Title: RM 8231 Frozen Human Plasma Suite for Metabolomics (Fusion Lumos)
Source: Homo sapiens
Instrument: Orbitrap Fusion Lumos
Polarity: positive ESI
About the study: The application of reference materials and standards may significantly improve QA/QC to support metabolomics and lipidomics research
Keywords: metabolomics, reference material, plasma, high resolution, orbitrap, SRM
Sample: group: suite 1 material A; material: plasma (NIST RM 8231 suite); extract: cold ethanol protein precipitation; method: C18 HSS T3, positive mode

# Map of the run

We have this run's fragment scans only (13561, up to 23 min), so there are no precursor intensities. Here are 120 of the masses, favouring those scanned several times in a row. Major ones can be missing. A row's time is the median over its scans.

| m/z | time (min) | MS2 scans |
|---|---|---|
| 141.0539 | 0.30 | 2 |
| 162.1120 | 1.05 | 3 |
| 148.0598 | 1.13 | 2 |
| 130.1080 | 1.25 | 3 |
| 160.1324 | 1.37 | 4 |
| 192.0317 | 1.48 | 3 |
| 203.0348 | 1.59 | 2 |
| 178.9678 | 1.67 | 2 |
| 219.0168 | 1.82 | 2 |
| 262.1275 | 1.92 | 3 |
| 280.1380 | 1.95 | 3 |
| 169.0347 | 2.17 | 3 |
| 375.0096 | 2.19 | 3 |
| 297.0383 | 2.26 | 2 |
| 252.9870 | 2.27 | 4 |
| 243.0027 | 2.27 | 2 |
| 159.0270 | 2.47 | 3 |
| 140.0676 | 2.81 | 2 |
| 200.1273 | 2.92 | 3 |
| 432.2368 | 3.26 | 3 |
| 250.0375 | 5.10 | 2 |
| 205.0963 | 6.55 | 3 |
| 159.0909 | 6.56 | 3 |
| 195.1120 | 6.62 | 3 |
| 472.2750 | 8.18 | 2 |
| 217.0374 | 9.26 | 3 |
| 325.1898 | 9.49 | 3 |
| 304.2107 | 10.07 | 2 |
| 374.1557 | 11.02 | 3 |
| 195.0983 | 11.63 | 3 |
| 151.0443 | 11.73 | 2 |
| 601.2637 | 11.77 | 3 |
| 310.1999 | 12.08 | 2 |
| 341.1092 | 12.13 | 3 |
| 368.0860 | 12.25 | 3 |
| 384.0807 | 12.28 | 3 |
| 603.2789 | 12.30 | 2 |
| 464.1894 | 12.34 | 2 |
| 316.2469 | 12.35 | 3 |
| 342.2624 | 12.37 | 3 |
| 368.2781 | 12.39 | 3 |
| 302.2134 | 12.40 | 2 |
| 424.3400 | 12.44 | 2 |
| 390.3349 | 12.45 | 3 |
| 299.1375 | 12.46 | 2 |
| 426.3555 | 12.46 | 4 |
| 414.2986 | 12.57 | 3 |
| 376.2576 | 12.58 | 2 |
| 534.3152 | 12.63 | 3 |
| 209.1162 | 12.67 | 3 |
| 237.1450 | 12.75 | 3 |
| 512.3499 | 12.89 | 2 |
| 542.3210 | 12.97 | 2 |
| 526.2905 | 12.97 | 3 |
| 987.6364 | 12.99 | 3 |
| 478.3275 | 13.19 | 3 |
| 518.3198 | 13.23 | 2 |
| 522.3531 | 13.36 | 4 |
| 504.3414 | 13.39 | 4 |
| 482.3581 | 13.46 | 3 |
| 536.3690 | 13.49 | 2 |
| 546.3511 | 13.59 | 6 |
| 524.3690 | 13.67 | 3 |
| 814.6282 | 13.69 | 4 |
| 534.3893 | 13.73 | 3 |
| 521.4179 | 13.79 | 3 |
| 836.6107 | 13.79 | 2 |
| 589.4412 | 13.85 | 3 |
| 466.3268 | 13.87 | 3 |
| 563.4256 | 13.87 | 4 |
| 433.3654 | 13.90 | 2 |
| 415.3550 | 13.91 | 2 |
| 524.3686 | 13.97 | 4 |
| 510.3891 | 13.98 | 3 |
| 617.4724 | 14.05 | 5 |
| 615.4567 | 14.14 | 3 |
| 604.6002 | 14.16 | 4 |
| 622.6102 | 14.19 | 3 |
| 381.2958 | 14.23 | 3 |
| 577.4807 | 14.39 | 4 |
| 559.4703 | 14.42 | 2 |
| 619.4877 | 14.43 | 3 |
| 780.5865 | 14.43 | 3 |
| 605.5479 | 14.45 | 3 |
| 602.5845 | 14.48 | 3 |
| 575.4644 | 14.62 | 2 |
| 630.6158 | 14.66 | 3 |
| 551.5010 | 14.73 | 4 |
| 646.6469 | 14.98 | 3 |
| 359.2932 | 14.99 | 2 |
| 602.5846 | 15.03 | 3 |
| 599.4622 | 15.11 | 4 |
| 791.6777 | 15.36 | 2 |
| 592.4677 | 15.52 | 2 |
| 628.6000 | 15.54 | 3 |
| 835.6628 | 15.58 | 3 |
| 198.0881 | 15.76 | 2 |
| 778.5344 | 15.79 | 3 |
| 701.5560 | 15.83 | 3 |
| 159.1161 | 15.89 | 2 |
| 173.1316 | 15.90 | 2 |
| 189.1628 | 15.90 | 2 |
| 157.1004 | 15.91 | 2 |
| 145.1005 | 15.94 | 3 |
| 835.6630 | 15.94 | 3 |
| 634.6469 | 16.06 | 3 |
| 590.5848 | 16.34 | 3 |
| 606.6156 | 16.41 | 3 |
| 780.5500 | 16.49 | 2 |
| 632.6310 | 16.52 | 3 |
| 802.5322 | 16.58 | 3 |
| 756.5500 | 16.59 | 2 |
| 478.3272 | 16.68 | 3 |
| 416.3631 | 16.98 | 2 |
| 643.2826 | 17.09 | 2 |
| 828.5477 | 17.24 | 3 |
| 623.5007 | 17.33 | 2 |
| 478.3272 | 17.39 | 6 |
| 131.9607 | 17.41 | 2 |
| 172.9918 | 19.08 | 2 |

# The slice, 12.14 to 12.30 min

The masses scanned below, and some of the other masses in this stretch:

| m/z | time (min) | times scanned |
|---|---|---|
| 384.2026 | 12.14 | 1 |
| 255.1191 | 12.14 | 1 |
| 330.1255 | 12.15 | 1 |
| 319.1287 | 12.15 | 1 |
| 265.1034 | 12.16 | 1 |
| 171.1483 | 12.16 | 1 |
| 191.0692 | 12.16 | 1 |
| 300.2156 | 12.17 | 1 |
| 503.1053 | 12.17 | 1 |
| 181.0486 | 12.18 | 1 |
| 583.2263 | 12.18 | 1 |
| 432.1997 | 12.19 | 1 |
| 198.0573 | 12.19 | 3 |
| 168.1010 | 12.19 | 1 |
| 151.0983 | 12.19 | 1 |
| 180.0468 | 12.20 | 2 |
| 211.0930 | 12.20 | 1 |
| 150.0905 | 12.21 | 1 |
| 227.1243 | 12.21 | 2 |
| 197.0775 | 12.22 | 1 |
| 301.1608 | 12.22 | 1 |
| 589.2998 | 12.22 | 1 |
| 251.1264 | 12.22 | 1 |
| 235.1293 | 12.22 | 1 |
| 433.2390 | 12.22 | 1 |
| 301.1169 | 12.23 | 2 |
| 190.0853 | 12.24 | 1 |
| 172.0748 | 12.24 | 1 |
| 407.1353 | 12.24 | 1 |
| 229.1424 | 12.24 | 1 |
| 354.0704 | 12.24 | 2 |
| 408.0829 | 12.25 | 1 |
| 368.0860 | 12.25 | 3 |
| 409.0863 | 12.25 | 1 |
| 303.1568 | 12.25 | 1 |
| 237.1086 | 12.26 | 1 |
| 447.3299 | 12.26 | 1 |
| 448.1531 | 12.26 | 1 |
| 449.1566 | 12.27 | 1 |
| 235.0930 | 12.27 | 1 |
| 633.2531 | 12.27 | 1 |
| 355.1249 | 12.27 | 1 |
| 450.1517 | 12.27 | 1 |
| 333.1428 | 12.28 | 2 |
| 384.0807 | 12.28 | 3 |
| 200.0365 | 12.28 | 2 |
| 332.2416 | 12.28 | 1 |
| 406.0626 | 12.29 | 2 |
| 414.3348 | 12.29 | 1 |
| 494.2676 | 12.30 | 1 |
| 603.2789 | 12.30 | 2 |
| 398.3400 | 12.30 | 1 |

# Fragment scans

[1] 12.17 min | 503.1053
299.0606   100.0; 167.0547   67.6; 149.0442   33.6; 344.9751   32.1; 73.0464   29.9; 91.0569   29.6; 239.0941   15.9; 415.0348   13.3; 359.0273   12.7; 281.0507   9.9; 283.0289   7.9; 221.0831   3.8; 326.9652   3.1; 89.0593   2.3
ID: Reads as siloxane background ion. (p = 0.95)

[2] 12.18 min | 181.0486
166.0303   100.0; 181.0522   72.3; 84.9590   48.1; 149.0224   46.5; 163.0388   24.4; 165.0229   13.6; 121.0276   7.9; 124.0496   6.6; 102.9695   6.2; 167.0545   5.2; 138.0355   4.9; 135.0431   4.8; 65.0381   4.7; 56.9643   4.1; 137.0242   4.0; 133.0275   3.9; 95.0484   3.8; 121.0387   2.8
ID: Neutral losses: CH4O to 149.0224. Fragments with one fitting formula: 124.0496 C5H6N3O+.

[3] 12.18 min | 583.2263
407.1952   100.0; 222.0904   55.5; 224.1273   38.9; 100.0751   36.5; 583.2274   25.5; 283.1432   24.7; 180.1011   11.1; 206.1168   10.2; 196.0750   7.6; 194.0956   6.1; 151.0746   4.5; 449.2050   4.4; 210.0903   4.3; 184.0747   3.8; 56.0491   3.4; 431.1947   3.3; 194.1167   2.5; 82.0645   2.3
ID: Likely formula C30H34N2O10 ([M+H]+, ion C30H35N2O10+). (p = 0.99).
Peak formulas, by exact mass:
100.0751 C5H10NO+
151.0746 C9H11O2+
180.1011 C10H14NO2+
194.0956 C14H12N+
196.0750 C13H10NO+
206.1168 C12H16NO2+
210.0903 C14H12NO+
222.0904 C15H12NO+
224.1273 C12H18NO3+
449.2050 C26H29N2O5+ (loss of C4H6O5)
583.2274 C30H35N2O10+ (precursor)

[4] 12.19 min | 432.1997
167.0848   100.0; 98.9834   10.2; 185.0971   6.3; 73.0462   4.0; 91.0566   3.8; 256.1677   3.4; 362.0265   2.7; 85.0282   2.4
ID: Likely Diphenhydramine N-glucuronide, C[N+](C)(CCOC(c1ccccc1)c1ccccc1)C1OC(C(=O)O)C(O)C(O)C1O or a close isomer (C23H30NO7, [M]+). (p = 0.76).
Peak formulas, by exact mass:
167.0848 C13H11+

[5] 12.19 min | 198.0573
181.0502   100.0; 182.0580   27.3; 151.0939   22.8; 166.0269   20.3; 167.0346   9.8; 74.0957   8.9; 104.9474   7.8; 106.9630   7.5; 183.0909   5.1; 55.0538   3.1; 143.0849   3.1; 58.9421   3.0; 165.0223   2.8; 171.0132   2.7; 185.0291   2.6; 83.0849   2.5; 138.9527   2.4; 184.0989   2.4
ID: Ion formula C9H12NO2S+; adduct and structure open. A better scan would help confirm this. Some main peaks are unassigned, so the spectrum may be mixed.

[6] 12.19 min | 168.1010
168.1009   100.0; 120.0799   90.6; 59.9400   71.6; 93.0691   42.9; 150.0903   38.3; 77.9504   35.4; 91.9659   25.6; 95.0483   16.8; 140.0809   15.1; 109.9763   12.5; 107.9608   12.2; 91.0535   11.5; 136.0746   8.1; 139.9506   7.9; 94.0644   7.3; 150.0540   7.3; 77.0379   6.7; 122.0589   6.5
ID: [M+H]+ of C9H13NO2, probably (4-methoxy-3,5-dimethyl-2-pyridinyl)methanol, COc1c(C)cnc(CO)c1C. (p = 0.73). Likely class: Pyridines and derivatives.
Chance of each structure for C9H13NO2 [M+H]+:
(4-methoxy-3,5-dimethyl-2-pyridinyl)methanol, COc1c(C)cnc(CO)c1C 0.73
not listed 0.27
Peak formulas, by exact mass:
77.0379 C6H5+ (loss of C3H9NO2)
91.0535 C7H7+ (loss of C2H7NO2)
93.0691 C7H9+ (loss of C2H5NO2)
94.0644 C6H8N+ (loss of C3H6O2)
95.0483 C6H7O+ (loss of C3H7NO)
120.0799 C8H10N+ (loss of CH4O2)
122.0589 C7H8NO+ (loss of C2H6O)
136.0746 C8H10NO+ (loss of CH4O)
150.0903 C9H12NO+ (loss of H2O)
168.1009 C9H14NO2+ (precursor)

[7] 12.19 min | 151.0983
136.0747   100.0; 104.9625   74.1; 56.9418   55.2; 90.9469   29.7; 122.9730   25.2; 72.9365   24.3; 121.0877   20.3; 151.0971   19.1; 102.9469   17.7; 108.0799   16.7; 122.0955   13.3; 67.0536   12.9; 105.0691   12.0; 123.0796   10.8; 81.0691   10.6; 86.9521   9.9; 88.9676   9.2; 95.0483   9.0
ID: Neutral losses: CH2O to 121.0877. Fragments with one fitting formula: 136.0747 C8H10NO+, 123.0796 C8H11O+, 122.0955 C8H12N+, 108.0799 C7H10N+, 105.0691 C8H9+, 95.0483 C6H7O+, 81.0691 C6H9+. Commonly read as 136.0747 (tyrosine immonium), though other structures fit.

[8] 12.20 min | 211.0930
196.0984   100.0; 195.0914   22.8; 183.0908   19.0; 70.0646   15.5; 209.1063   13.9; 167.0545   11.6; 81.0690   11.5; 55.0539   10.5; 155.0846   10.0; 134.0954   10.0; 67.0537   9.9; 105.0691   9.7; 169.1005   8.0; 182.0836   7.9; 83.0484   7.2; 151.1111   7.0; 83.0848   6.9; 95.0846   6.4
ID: Fragments with one fitting formula: 134.0954 C9H12N+, 95.0846 C7H11+, 83.0848 C6H11+, 83.0484 C5H7O+, 81.0690 C6H9+, 70.0646 C4H8N+, 67.0537 C5H7+, 55.0539 C4H7+. Commonly read as 70.0646 (proline immonium), though other structures fit.

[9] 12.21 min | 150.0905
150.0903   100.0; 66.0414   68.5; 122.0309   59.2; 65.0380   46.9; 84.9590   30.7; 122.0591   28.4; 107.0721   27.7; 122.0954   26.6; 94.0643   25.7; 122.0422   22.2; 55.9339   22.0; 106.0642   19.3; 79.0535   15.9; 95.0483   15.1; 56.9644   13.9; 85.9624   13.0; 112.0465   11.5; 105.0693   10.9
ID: Ion formula probably C9H12NO+. (p = 0.78).
Peak formulas, by exact mass:
65.0380 C5H5+ (loss of C4H7NO)
79.0535 C6H7+ (loss of C3H5NO)
94.0643 C6H8N+ (loss of C3H4O)
95.0483 C6H7O+ (loss of C3H5N)
105.0693 C8H9+ (loss of CH3NO)
106.0642 C7H8N+ (loss of C2H4O)
107.0721 C7H9N+•
122.0591 C7H8NO+ (loss of C2H4)
122.0954 C8H12N+ (loss of CO)
150.0903 C9H12NO+ (precursor)

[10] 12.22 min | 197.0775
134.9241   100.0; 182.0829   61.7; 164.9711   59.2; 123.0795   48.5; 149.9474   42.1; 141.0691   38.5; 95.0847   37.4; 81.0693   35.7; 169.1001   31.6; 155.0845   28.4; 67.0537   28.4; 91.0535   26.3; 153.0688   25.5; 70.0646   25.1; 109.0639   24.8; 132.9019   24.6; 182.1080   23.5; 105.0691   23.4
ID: Fragments with one fitting formula: 95.0847 C7H11+, 81.0693 C6H9+, 67.0537 C5H7+.

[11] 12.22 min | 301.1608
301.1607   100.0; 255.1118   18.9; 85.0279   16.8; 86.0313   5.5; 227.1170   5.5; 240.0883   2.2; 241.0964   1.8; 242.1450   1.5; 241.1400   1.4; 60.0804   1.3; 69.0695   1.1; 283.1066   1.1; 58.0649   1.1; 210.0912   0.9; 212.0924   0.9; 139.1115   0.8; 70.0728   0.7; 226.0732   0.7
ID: Fragments with one fitting formula: 85.0279 C4H5O2+, 69.0695 C5H9+, 60.0804 C3H10N+, 58.0649 C3H8N+. Commonly read as 85.0279 (the acylcarnitine marker), though other structures fit.

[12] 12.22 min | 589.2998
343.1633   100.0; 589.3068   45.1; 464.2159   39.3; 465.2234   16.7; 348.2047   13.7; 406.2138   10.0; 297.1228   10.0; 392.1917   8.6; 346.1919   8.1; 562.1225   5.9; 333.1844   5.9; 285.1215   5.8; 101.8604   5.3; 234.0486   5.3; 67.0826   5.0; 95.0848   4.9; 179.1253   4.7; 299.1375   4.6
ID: Tentatively C=CC1=C(C)C(CC2=NC(=Cc3[nH]c(CC4NC(=O)C(C)=C4CC)c(C)c3CCC(=O)O)C(CCC(=O)O)=C2C)NC1=O (C33H40N4O6, [M+H]+). (p = 0.52). Likely class: Tetrapyrroles and derivatives.
Chance of each structure for C33H40N4O6 [M+H]+:
C=CC1=C(C)C(CC2=NC(=Cc3[nH]c(CC4NC(=O)C(C)=C4CC)c(C)c3CCC(=O)O)C(CCC(=O)O)=C2C)NC1=O 0.52
not listed 0.48
Peak formulas, by exact mass:
95.0848 C7H11+
234.0486 C10H8N3O4+
285.1215 C16H17N2O3+
299.1375 C17H19N2O3+
343.1633 C19H23N2O4+
348.2047 C22H26N3O+
406.2138 C29H28NO+ (loss of C4H13N3O5)
465.2234 C28H33O6+ (loss of C5H8N4)

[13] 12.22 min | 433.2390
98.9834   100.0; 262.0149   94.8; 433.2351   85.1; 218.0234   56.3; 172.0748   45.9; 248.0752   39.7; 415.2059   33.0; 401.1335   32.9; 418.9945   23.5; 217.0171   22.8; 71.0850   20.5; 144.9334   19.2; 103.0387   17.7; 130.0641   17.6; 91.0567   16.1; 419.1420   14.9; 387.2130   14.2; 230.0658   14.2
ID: Fragments with one fitting formula: 130.0641 C9H8N+, 103.0387 C4H7O3+, 71.0850 C5H11+. Commonly read as 130.0641 (indole methylene), though other structures fit.

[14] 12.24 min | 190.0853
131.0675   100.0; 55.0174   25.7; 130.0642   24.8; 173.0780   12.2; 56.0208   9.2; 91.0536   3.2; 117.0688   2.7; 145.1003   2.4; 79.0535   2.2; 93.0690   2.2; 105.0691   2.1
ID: Ion formula C11H12NO2+; adduct and structure open. May be an in-source fragment. Some main peaks are unassigned, so the spectrum may be mixed.

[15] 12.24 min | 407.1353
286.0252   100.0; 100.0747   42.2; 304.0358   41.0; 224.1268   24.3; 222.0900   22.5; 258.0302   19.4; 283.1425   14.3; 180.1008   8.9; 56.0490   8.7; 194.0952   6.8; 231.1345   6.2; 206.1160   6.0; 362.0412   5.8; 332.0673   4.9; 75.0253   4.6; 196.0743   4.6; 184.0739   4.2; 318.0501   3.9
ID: Fragments with one fitting formula: 100.0747 C5H10NO+, 56.0490 C3H6N+.

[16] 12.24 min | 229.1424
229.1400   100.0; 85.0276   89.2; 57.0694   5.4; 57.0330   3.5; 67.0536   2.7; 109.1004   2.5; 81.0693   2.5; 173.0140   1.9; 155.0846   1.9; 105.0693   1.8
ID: Formula candidates: C12H21O4+ 0.71. The first would be C12H20O4 as [M+H]+. Under C12H21O4+: fragments: 85.0276 C4H5O2+, 57.0694 C4H9+.

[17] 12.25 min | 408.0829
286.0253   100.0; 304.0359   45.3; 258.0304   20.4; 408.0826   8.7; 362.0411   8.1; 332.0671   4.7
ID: Tentatively CCOC(=O)c1c(COCC(=O)O)nc(C)c(C(=O)O)c1-c1ccccc1Cl (C19H18ClNO7, [M+H]+). (p = 0.70). Likely class: Benzene and substituted derivatives.
Chance of each structure for C19H18ClNO7 [M+H]+:
CCOC(=O)c1c(COCC(=O)O)nc(C)c(C(=O)O)c1-c1ccccc1Cl 0.70
CCOC(=O)c1c(C)nc(CO)c(C(=O)OCC(=O)O)c1-c1ccccc1Cl (in silico) 0.03
not listed 0.27
Peak formulas, by exact mass:
258.0304 C14H9ClNO2+ (loss of C5H10O5)
286.0253 C15H9ClNO3+ (loss of C4H10O4)
304.0359 C15H11ClNO4+ (loss of C4H8O3)
332.0671 C17H15ClNO4+ (loss of C2H4O3)
362.0411 C17H13ClNO6+ (loss of C2H6O)
408.0826 C19H19ClNO7+ (precursor)

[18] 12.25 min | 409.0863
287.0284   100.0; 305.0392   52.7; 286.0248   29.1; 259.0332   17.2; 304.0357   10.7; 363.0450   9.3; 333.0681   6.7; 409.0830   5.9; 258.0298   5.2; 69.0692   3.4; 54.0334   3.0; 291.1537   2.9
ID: Ion formula C19H19ClNO7+; adduct and structure open. The selected precursor is its M+1 isotope peak.

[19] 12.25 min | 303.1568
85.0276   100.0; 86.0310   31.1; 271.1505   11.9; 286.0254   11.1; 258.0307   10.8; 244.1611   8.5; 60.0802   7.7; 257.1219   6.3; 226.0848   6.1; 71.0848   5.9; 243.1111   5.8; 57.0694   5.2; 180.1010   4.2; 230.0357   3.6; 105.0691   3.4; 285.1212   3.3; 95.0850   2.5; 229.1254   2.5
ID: Tentatively CC1CCCC=CC2CC(O)CC2C(O)C=CC(=O)O1 (C16H24O4, [M+Na]+). A better scan would help confirm this. (p = 0.57).
Chance of each structure for C16H24O4 [M+Na]+:
CC1CCCC=CC2CC(O)CC2C(O)C=CC(=O)O1 0.57
not listed 0.43
Peak formulas, by exact mass:
57.0694 C4H9+
71.0848 C5H11+
85.0276 C4H5O2+

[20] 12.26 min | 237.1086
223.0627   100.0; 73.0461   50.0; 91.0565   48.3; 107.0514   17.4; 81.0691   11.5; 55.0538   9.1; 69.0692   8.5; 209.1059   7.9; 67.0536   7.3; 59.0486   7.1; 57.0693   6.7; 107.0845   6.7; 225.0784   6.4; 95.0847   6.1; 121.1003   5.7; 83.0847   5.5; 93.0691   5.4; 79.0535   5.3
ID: Reads as siloxane background ion. (p = 0.95)

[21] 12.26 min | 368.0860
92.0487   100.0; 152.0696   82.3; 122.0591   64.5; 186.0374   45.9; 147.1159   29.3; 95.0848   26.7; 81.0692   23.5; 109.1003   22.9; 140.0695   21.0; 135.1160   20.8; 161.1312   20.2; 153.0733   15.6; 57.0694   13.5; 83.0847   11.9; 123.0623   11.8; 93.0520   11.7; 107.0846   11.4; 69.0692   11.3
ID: [M+H]+ of C16H15F2N3O3S, probably Pantoprazole sulfide, COc1ccnc(CSc2nc3ccc(OC(F)F)cc3[nH]2)c1OC. (p = 0.76).
Chance of each structure for C16H15F2N3O3S [M+H]+:
Pantoprazole sulfide, COc1ccnc(CSc2nc3ccc(OC(F)F)cc3[nH]2)c1OC 0.76
not listed 0.24
Peak formulas, by exact mass:
57.0694 C4H9+
69.0692 C5H9+
81.0692 C6H9+
83.0847 C6H11+
92.0487 C6H6N+
95.0848 C7H11+
107.0846 C8H11+
109.1003 C8H13+
122.0591 C7H8NO+
140.0695 C7H10NO2+ (piece *c1nccc(OC)c1OC)
147.1159 C11H15+
152.0696 C8H10NO2+ (piece *Cc1nccc(OC)c1OC)

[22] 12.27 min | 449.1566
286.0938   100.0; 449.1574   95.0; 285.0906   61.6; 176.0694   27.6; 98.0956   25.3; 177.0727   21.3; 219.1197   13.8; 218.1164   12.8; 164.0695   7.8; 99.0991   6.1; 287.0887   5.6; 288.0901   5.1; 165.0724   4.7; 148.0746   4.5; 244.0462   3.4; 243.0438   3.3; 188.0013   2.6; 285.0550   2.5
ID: Ion formula C23H28Cl2N3O2+; adduct and structure open. The selected precursor is its M+1 isotope peak.

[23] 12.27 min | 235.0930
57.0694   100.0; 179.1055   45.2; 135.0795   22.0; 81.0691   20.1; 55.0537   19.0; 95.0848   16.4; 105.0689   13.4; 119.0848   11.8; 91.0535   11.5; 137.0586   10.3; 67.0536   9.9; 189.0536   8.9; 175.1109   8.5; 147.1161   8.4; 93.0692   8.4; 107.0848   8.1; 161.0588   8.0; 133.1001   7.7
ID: Ion formula probably C11H16NaO4+. (p = 0.54).
Peak formulas, by exact mass:
55.0537 C4H7+ (loss of C7H9NaO4)
57.0694 C4H9+ (loss of C7H7NaO4)
67.0536 C5H7+ (loss of C6H9NaO4)
81.0691 C6H9+ (loss of C5H7NaO4)
91.0535 C7H7+ (loss of C4H9NaO4)
93.0692 C7H9+ (loss of C4H7NaO4)
95.0848 C7H11+ (loss of C4H5NaO4)
105.0689 C8H9+ (loss of C3H7NaO4)
107.0848 C8H11+ (loss of C3H5NaO4)
119.0848 C9H11+ (loss of C2H5NaO4)
133.1001 C10H13+ (loss of CH3NaO4)
135.0795 C9H11O+ (loss of C2H5NaO3)
137.0586 C8H9O2+ (loss of C3H7NaO2)
161.0588 C10H9O2+

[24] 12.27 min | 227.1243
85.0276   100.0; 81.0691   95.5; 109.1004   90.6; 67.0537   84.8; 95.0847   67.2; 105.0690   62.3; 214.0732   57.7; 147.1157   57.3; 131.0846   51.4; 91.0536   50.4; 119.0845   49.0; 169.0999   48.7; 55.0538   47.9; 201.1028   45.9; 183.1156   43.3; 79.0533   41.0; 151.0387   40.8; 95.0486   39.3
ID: Likely formula C10H20O4 ([M+Na]+, ion C10H20NaO4+). A better scan would help confirm this. (p = 0.72).
Peak formulas, by exact mass:
55.0538 C4H7+ (loss of C6H13NaO4)
67.0537 C5H7+
79.0533 C6H7+
81.0691 C6H9+
85.0276 C4H5O2+
91.0536 C7H7+
95.0486 C6H7O+
95.0847 C7H11+
105.0690 C8H9+
109.1004 C8H13+
119.0845 C9H11+
131.0846 C10H11+

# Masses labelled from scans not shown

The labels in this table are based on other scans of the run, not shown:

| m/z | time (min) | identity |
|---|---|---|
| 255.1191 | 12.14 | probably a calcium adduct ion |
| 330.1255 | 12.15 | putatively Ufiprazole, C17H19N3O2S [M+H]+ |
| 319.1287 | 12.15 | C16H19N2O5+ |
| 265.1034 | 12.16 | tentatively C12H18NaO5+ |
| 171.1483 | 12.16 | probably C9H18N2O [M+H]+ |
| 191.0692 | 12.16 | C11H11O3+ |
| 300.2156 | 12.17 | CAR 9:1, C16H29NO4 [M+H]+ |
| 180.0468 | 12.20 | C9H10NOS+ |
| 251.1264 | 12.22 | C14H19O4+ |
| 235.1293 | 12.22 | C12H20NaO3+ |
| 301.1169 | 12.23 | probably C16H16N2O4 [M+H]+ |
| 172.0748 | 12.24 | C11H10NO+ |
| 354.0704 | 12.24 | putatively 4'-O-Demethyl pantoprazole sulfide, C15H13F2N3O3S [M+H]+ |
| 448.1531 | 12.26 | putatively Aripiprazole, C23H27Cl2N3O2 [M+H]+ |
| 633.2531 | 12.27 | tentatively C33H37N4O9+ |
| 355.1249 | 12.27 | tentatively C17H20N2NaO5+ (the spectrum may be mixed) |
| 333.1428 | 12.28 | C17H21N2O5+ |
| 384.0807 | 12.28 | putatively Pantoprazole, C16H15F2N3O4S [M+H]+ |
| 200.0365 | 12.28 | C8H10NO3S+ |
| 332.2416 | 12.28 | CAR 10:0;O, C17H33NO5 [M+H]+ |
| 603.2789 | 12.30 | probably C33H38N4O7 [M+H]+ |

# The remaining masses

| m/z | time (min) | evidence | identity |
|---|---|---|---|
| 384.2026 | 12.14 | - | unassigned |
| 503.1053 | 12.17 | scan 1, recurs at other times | probably a siloxane background ion (perhaps background, or a peak's tail) |
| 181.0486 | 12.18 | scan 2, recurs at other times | unassigned (perhaps background, or a peak's tail) |
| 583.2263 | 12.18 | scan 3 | probably C30H34N2O10 [M+H]+ |
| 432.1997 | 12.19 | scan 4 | likely Diphenhydramine N-glucuronide or an isomer, C23H30NO7 [M]+ |
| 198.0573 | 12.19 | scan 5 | probably C9H12NO2S+ (the spectrum may be mixed) |
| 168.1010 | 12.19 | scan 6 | likely (4-methoxy-3,5-dimethyl-2-pyridinyl)methanol, C9H13NO2 [M+H]+ |
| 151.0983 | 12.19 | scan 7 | unassigned |
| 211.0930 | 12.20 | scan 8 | unassigned |
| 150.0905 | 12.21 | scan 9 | tentatively C9H12NO+ |
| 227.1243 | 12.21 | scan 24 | probably C10H20O4 [M+Na]+ |
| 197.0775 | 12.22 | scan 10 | unassigned |
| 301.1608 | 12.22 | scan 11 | unassigned |
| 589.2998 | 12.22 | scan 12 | tentatively C=CC1=C(C)C(CC2=NC(=Cc3[nH]c(CC4NC(=O)C(C)=C4CC)c(C)c3CCC(=O)O)C(CCC(=O)O)=C2C)NC1=O, C33H40N4O6 [M+H]+ |
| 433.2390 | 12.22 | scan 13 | unassigned |
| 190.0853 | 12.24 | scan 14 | probably C11H12NO2+ (the spectrum may be mixed) |
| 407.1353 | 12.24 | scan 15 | unassigned |
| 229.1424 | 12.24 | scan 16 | unassigned |
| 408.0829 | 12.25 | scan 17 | tentatively CCOC(=O)c1c(COCC(=O)O)nc(C)c(C(=O)O)c1-c1ccccc1Cl, C19H18ClNO7 [M+H]+ |
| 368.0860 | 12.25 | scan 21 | likely Pantoprazole sulfide, C16H15F2N3O3S [M+H]+ |
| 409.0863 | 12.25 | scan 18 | perhaps an isotope peak of C19H19ClNO7+ |
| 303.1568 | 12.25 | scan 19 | tentatively CC1CCCC=CC2CC(O)CC2C(O)C=CC(=O)O1, C16H24O4 [M+Na]+ |
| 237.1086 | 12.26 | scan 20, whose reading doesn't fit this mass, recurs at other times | unassigned (perhaps background, or a peak's tail) |
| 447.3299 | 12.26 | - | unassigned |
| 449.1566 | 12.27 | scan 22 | perhaps an isotope peak of C23H28Cl2N3O2+ |
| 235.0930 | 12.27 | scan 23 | tentatively C11H16NaO4+ |
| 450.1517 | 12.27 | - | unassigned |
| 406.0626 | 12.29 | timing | probably [M+Na]+ of the molecule that gives 384.0807 (putatively Pantoprazole) |
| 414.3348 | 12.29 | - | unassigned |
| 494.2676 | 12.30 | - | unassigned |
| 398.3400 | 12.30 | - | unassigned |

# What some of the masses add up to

- At 12.28 min, 2 masses probably come from one molecule, putatively Pantoprazole (C16H15F2N3O4S): 384.0807 [M+H]+ and 406.0626 [M+Na]+.